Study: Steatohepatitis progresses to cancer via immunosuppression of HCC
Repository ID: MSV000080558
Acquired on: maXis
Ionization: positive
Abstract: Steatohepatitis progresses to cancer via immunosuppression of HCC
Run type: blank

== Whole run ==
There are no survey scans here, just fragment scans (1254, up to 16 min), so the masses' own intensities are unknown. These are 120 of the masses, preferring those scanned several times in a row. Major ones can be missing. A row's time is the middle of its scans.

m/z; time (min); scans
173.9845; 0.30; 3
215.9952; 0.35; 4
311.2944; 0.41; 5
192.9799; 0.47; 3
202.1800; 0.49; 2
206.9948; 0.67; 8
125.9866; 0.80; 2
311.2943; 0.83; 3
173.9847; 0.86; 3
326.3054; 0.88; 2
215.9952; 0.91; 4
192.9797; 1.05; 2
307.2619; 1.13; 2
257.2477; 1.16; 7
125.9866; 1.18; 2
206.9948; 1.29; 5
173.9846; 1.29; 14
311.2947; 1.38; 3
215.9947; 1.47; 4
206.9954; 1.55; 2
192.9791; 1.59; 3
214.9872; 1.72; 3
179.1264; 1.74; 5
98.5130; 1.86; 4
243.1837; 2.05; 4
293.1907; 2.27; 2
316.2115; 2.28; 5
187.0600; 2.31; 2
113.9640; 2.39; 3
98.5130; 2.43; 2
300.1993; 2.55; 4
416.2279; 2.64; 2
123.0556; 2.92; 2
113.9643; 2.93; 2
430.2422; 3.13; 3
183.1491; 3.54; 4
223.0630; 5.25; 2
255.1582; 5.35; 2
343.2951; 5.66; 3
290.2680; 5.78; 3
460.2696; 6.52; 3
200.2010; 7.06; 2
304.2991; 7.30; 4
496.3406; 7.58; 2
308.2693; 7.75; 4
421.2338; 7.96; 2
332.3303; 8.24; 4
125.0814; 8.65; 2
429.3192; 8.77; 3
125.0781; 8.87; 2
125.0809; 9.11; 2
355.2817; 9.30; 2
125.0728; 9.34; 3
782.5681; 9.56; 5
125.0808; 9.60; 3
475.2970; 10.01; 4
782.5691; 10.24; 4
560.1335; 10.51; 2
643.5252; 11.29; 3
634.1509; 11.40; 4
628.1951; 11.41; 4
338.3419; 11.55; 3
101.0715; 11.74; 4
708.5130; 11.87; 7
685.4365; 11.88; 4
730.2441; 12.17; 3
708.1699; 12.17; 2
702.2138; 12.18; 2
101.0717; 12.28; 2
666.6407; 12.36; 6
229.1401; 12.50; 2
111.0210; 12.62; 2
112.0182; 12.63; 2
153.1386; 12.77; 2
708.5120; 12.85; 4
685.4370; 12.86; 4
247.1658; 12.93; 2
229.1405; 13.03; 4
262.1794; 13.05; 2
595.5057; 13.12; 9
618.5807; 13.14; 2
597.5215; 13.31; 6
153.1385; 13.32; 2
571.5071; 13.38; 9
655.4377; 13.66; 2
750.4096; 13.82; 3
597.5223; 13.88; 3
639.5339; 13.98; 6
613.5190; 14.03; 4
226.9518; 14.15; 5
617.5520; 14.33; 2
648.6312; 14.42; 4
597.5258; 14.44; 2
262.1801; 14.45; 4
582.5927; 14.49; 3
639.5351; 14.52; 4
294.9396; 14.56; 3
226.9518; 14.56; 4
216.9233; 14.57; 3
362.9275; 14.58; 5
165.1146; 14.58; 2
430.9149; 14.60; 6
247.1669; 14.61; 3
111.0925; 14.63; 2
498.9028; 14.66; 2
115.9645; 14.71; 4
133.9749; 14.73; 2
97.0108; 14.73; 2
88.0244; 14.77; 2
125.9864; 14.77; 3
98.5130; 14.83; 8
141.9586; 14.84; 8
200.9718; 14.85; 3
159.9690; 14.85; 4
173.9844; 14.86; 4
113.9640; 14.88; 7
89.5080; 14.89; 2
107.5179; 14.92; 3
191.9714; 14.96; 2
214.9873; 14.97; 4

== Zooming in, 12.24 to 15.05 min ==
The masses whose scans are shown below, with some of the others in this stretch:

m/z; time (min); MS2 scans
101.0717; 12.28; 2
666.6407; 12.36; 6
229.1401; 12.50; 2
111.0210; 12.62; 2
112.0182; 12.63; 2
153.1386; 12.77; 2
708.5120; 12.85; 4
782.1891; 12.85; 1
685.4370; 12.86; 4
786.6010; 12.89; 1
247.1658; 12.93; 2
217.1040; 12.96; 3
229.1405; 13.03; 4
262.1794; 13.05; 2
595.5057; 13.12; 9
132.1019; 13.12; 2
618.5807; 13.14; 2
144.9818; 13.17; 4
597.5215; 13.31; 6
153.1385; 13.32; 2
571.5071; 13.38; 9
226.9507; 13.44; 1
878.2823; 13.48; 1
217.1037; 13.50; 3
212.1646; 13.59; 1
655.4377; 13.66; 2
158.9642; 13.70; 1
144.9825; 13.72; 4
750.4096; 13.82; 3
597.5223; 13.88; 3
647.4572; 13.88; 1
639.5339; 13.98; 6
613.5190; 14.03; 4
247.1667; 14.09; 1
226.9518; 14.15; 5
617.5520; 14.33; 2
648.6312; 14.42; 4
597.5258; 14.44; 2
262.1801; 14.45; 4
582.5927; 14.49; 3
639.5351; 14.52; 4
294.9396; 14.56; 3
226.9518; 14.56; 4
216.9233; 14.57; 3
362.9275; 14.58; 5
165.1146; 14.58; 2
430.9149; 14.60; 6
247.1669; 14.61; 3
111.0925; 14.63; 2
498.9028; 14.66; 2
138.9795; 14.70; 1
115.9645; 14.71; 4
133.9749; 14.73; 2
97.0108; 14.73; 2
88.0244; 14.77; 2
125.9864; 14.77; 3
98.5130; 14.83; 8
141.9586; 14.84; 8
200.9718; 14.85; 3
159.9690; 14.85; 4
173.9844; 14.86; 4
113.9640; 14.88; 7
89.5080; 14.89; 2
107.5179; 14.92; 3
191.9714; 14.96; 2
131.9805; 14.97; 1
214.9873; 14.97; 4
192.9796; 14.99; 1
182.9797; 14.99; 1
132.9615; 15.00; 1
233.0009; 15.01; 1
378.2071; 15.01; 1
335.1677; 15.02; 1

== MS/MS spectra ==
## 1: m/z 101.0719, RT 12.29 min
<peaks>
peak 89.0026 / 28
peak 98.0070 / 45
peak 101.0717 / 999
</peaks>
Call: The ion is C4H9N2O+. This scan alone may not settle the call.

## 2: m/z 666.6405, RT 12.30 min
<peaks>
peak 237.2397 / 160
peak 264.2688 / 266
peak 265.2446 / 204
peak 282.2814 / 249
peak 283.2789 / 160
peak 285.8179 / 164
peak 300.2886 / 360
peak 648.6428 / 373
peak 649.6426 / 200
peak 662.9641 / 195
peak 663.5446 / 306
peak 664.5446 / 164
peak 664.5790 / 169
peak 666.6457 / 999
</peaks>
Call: Tentative composition C42H84NO4+. Much of the strong signal is not assigned to this ion.

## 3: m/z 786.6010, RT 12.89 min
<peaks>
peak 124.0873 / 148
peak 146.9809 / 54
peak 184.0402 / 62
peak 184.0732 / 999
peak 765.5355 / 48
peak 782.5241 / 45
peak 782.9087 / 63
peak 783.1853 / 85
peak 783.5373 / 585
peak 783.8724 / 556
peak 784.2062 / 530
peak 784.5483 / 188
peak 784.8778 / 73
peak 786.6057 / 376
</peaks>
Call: Tentative composition C44H85NO8P+. Much of the strong signal is not assigned to this ion.

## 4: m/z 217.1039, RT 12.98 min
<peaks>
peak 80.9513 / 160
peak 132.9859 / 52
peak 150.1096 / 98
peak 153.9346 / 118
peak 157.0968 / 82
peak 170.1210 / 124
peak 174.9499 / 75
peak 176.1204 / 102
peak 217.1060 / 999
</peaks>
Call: Likely inorganic or metal-containing ion. This scan alone may not settle the call.

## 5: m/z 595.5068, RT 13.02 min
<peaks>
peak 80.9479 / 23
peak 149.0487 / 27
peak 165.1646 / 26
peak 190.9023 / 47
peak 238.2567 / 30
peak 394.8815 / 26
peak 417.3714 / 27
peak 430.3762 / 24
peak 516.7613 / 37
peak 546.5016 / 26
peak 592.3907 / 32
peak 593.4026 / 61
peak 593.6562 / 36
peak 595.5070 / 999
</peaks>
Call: No confident formula. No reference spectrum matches.

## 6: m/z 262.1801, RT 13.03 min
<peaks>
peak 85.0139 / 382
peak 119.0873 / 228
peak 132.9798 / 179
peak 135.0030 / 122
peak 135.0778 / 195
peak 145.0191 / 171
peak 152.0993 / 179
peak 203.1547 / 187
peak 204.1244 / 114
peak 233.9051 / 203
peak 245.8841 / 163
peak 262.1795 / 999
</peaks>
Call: Tentative composition C16H24NO2+. This scan alone may not settle the call.

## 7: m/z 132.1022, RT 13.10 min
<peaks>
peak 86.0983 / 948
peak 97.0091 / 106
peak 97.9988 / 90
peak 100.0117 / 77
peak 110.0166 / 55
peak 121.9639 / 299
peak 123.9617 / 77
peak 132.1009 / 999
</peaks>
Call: The ion is C6H14NO2+. This scan alone may not settle the call.

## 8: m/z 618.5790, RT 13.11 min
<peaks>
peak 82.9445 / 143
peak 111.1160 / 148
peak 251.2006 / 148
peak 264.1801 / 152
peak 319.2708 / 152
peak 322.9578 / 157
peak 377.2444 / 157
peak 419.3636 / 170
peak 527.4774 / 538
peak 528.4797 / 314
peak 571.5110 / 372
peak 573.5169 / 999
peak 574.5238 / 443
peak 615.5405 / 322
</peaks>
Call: Mass differences fit C2H7N to 573.5169. No confident formula. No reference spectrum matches.

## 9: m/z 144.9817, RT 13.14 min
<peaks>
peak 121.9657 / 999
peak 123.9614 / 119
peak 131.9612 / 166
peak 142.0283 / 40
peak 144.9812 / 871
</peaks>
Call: Likely inorganic or metal-containing ion.

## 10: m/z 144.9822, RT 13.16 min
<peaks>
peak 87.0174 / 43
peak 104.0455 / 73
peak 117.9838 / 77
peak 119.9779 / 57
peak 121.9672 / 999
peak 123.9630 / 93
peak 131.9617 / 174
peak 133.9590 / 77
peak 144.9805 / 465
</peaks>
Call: Likely inorganic or metal-containing ion.

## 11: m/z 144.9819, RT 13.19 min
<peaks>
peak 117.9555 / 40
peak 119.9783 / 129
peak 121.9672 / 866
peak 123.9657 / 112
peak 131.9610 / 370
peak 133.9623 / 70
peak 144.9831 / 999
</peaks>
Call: Likely inorganic or metal-containing ion.

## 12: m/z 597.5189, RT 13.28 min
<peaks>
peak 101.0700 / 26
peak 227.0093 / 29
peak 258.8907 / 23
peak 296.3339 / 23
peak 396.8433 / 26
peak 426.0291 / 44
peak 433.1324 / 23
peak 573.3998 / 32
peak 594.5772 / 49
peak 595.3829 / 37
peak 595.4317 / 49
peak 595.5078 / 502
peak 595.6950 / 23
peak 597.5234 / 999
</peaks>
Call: Ranked ion formulas (unconfirmed): C35H69N2O5+, score 0.09. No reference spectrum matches.

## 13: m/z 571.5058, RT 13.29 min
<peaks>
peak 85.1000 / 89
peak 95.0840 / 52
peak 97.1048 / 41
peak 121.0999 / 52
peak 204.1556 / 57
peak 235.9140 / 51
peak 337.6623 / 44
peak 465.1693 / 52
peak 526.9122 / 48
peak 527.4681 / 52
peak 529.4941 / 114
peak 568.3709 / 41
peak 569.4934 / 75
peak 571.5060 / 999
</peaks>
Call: Mass differences fit C2H2O to 529.4941. No confident formula. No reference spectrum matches.

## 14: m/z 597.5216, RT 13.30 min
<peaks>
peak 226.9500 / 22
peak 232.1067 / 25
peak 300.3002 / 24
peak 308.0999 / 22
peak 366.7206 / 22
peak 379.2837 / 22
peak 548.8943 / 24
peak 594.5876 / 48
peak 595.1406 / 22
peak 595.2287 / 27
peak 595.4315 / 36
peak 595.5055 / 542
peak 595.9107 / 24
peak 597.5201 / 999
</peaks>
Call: Tentative composition C38H70NaO3+. This ion alone may not settle the call.

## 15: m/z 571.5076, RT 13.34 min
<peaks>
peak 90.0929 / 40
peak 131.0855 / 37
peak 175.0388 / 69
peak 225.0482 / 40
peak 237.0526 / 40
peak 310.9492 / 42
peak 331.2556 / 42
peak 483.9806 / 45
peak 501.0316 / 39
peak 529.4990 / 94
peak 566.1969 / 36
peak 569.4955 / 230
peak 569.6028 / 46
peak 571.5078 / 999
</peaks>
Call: Mass differences fit C2H2O to 529.4990. No confident formula. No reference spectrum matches.

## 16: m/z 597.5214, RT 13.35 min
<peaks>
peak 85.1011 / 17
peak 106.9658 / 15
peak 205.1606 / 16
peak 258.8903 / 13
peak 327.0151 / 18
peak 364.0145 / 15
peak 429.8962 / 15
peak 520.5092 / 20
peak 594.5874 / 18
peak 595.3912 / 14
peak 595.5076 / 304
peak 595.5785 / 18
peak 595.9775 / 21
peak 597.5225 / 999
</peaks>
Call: Ranked ion formulas (unconfirmed): C40H69O3+, score 0.14; C35H69N2O5+, score 0.12. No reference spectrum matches.

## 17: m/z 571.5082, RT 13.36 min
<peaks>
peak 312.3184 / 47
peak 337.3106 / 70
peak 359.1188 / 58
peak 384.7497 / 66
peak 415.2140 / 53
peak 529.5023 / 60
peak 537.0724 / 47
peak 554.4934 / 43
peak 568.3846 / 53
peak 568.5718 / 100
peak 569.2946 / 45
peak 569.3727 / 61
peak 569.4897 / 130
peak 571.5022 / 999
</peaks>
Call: No confident formula. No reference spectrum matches.

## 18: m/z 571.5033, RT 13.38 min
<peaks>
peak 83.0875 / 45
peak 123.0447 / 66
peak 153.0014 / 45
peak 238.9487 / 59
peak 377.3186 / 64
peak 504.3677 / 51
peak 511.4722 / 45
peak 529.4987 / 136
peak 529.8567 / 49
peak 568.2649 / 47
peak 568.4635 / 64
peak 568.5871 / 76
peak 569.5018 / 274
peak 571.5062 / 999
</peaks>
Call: No confident formula. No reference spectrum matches.

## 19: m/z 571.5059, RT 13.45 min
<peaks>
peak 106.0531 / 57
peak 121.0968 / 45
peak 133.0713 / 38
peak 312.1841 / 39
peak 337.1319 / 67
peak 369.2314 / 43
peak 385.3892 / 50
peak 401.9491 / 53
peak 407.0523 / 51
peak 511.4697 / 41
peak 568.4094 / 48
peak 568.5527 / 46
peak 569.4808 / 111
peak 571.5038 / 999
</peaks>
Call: Tentative composition C38H67O3+. This ion alone may not settle the call.

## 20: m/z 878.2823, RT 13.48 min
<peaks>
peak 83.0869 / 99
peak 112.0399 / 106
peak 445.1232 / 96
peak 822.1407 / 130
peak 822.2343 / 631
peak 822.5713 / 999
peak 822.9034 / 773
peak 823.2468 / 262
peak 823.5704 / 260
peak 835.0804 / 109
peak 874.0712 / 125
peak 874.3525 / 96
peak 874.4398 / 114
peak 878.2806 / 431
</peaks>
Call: No confident formula. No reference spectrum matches.

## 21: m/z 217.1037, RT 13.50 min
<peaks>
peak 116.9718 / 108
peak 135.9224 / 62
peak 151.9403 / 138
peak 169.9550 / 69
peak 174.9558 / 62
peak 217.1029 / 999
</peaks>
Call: Likely inorganic or metal-containing ion. This scan alone may not settle the call.

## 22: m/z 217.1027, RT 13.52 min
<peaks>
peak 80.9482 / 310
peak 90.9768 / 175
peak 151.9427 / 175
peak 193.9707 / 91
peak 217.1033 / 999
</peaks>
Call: Likely inorganic or metal-containing ion. This scan alone may not settle the call.

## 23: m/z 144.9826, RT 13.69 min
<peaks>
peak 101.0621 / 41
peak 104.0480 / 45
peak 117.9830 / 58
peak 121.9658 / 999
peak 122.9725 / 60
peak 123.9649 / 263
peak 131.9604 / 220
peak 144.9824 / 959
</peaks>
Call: Likely inorganic or metal-containing ion.

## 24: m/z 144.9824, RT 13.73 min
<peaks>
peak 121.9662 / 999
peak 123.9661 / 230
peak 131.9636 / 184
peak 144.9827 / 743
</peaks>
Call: The ion is C2H7ClO3P+. This scan alone may not settle the call. Much of the strong signal is not assigned to this ion.

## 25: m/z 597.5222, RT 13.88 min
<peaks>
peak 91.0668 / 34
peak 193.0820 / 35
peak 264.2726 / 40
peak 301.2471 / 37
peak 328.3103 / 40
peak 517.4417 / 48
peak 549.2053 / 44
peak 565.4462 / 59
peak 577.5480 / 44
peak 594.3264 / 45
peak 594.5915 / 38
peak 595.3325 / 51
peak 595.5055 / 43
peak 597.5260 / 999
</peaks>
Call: Tentative composition C40H69O3+. This ion alone may not settle the call.

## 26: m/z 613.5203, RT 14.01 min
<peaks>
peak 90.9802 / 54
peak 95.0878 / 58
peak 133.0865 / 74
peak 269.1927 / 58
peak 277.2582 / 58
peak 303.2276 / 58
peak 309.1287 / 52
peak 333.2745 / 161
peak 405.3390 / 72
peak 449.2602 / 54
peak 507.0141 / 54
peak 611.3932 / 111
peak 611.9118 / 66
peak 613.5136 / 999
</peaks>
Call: Tentative composition C40H69O4+. This scan alone may not settle the call.

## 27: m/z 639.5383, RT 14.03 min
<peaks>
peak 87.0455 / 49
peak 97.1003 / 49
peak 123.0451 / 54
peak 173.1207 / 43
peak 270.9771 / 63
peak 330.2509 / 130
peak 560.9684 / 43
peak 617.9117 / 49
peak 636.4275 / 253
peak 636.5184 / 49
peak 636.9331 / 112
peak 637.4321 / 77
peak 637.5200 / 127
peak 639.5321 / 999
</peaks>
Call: No confident formula. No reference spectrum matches.

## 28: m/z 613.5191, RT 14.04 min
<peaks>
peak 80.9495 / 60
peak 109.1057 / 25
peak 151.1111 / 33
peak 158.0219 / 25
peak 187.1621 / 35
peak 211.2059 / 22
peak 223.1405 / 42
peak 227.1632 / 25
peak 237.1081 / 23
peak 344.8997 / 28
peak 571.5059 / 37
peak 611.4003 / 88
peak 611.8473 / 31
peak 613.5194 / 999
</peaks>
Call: Mass differences fit C2H2O to 571.5059. Tentative composition C40H69O4+. This scan alone may not settle the call.

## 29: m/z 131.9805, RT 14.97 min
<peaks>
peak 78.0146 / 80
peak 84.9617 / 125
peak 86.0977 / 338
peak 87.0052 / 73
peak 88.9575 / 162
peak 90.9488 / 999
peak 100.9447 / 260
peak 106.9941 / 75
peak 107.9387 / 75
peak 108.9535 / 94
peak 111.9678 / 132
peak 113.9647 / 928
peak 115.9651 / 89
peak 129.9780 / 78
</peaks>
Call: Likely inorganic or metal-containing ion. This scan alone may not settle the call.

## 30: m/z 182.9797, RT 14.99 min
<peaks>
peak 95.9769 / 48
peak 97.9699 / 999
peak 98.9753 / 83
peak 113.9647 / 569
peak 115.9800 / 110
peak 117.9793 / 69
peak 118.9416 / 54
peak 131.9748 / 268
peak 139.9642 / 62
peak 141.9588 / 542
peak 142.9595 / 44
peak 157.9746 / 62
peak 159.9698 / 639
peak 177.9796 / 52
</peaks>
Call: Likely inorganic or metal-containing ion.

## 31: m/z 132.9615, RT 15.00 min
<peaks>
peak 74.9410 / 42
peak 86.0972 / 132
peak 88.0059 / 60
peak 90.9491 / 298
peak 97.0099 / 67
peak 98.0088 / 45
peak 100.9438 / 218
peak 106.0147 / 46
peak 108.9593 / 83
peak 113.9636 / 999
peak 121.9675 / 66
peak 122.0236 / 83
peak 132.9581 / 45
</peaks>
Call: Likely inorganic or metal-containing ion.

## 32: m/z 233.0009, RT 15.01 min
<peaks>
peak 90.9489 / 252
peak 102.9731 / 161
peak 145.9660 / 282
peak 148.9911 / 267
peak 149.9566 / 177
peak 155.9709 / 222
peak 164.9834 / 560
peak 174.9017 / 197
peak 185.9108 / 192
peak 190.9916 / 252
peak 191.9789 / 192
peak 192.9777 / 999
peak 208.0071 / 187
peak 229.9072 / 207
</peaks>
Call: Mass differences fit C2H2O to 190.9916. No confident formula. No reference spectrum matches.

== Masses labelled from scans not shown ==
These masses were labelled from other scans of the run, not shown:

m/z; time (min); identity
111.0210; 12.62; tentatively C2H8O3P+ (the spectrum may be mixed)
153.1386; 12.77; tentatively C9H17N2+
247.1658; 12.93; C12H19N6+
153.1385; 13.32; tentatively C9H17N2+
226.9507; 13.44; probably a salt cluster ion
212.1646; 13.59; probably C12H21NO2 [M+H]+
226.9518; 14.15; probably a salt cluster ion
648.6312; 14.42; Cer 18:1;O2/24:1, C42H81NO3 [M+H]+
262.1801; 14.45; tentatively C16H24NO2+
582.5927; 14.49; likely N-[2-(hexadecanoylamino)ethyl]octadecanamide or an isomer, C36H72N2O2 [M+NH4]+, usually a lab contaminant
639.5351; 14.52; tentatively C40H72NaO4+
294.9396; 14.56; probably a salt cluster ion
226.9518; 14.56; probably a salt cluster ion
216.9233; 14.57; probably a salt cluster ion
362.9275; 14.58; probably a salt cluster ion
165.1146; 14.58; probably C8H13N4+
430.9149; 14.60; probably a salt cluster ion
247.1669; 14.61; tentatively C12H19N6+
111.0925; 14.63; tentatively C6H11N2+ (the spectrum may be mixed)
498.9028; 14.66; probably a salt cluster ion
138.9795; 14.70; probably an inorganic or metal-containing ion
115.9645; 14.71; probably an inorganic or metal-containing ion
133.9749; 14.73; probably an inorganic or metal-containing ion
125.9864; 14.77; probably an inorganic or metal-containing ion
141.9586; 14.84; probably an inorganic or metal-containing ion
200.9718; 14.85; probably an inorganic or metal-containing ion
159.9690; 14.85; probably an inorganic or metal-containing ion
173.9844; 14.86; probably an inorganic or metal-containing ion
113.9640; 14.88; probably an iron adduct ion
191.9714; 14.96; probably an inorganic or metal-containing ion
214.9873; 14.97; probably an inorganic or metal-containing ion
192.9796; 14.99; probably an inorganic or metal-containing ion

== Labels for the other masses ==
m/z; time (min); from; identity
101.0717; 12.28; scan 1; probably C4H9N2O+
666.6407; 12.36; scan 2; tentatively C42H84NO4+ (the spectrum may be mixed)
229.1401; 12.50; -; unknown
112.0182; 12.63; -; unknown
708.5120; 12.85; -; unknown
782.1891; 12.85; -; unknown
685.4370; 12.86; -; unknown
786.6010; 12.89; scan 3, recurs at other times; tentatively C44H85NO8P+ (the spectrum may be mixed) (perhaps background, or a peak's tail)
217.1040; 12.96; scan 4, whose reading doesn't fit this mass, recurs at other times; unknown (perhaps background, or a peak's tail)
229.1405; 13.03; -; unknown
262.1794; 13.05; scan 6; tentatively C16H24NO2+
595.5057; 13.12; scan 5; unknown
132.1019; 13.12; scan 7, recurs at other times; probably C6H14NO2+ (perhaps background, or a peak's tail)
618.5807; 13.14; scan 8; unknown
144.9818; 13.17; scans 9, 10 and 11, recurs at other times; probably an inorganic or metal-containing ion (perhaps background, or a peak's tail)
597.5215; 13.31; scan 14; tentatively C38H70NaO3+
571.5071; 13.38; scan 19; tentatively C38H67O3+
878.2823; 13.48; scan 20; unknown
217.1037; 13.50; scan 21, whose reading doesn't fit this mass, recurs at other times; unknown (perhaps background, or a peak's tail)
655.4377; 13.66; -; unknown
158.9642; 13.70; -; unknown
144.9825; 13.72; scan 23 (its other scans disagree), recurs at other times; probably an inorganic or metal-containing ion (perhaps background, or a peak's tail)
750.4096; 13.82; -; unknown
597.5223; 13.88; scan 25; tentatively C40H69O3+
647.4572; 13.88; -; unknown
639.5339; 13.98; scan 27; unknown
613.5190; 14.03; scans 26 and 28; tentatively C40H69O4+
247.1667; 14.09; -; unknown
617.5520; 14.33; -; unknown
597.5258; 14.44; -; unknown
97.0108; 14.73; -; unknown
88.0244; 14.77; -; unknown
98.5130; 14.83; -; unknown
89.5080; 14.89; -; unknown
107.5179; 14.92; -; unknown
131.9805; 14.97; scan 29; probably an inorganic or metal-containing ion
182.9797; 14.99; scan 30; probably an inorganic or metal-containing ion
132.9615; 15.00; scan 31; probably an inorganic or metal-containing ion
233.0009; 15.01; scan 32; unknown
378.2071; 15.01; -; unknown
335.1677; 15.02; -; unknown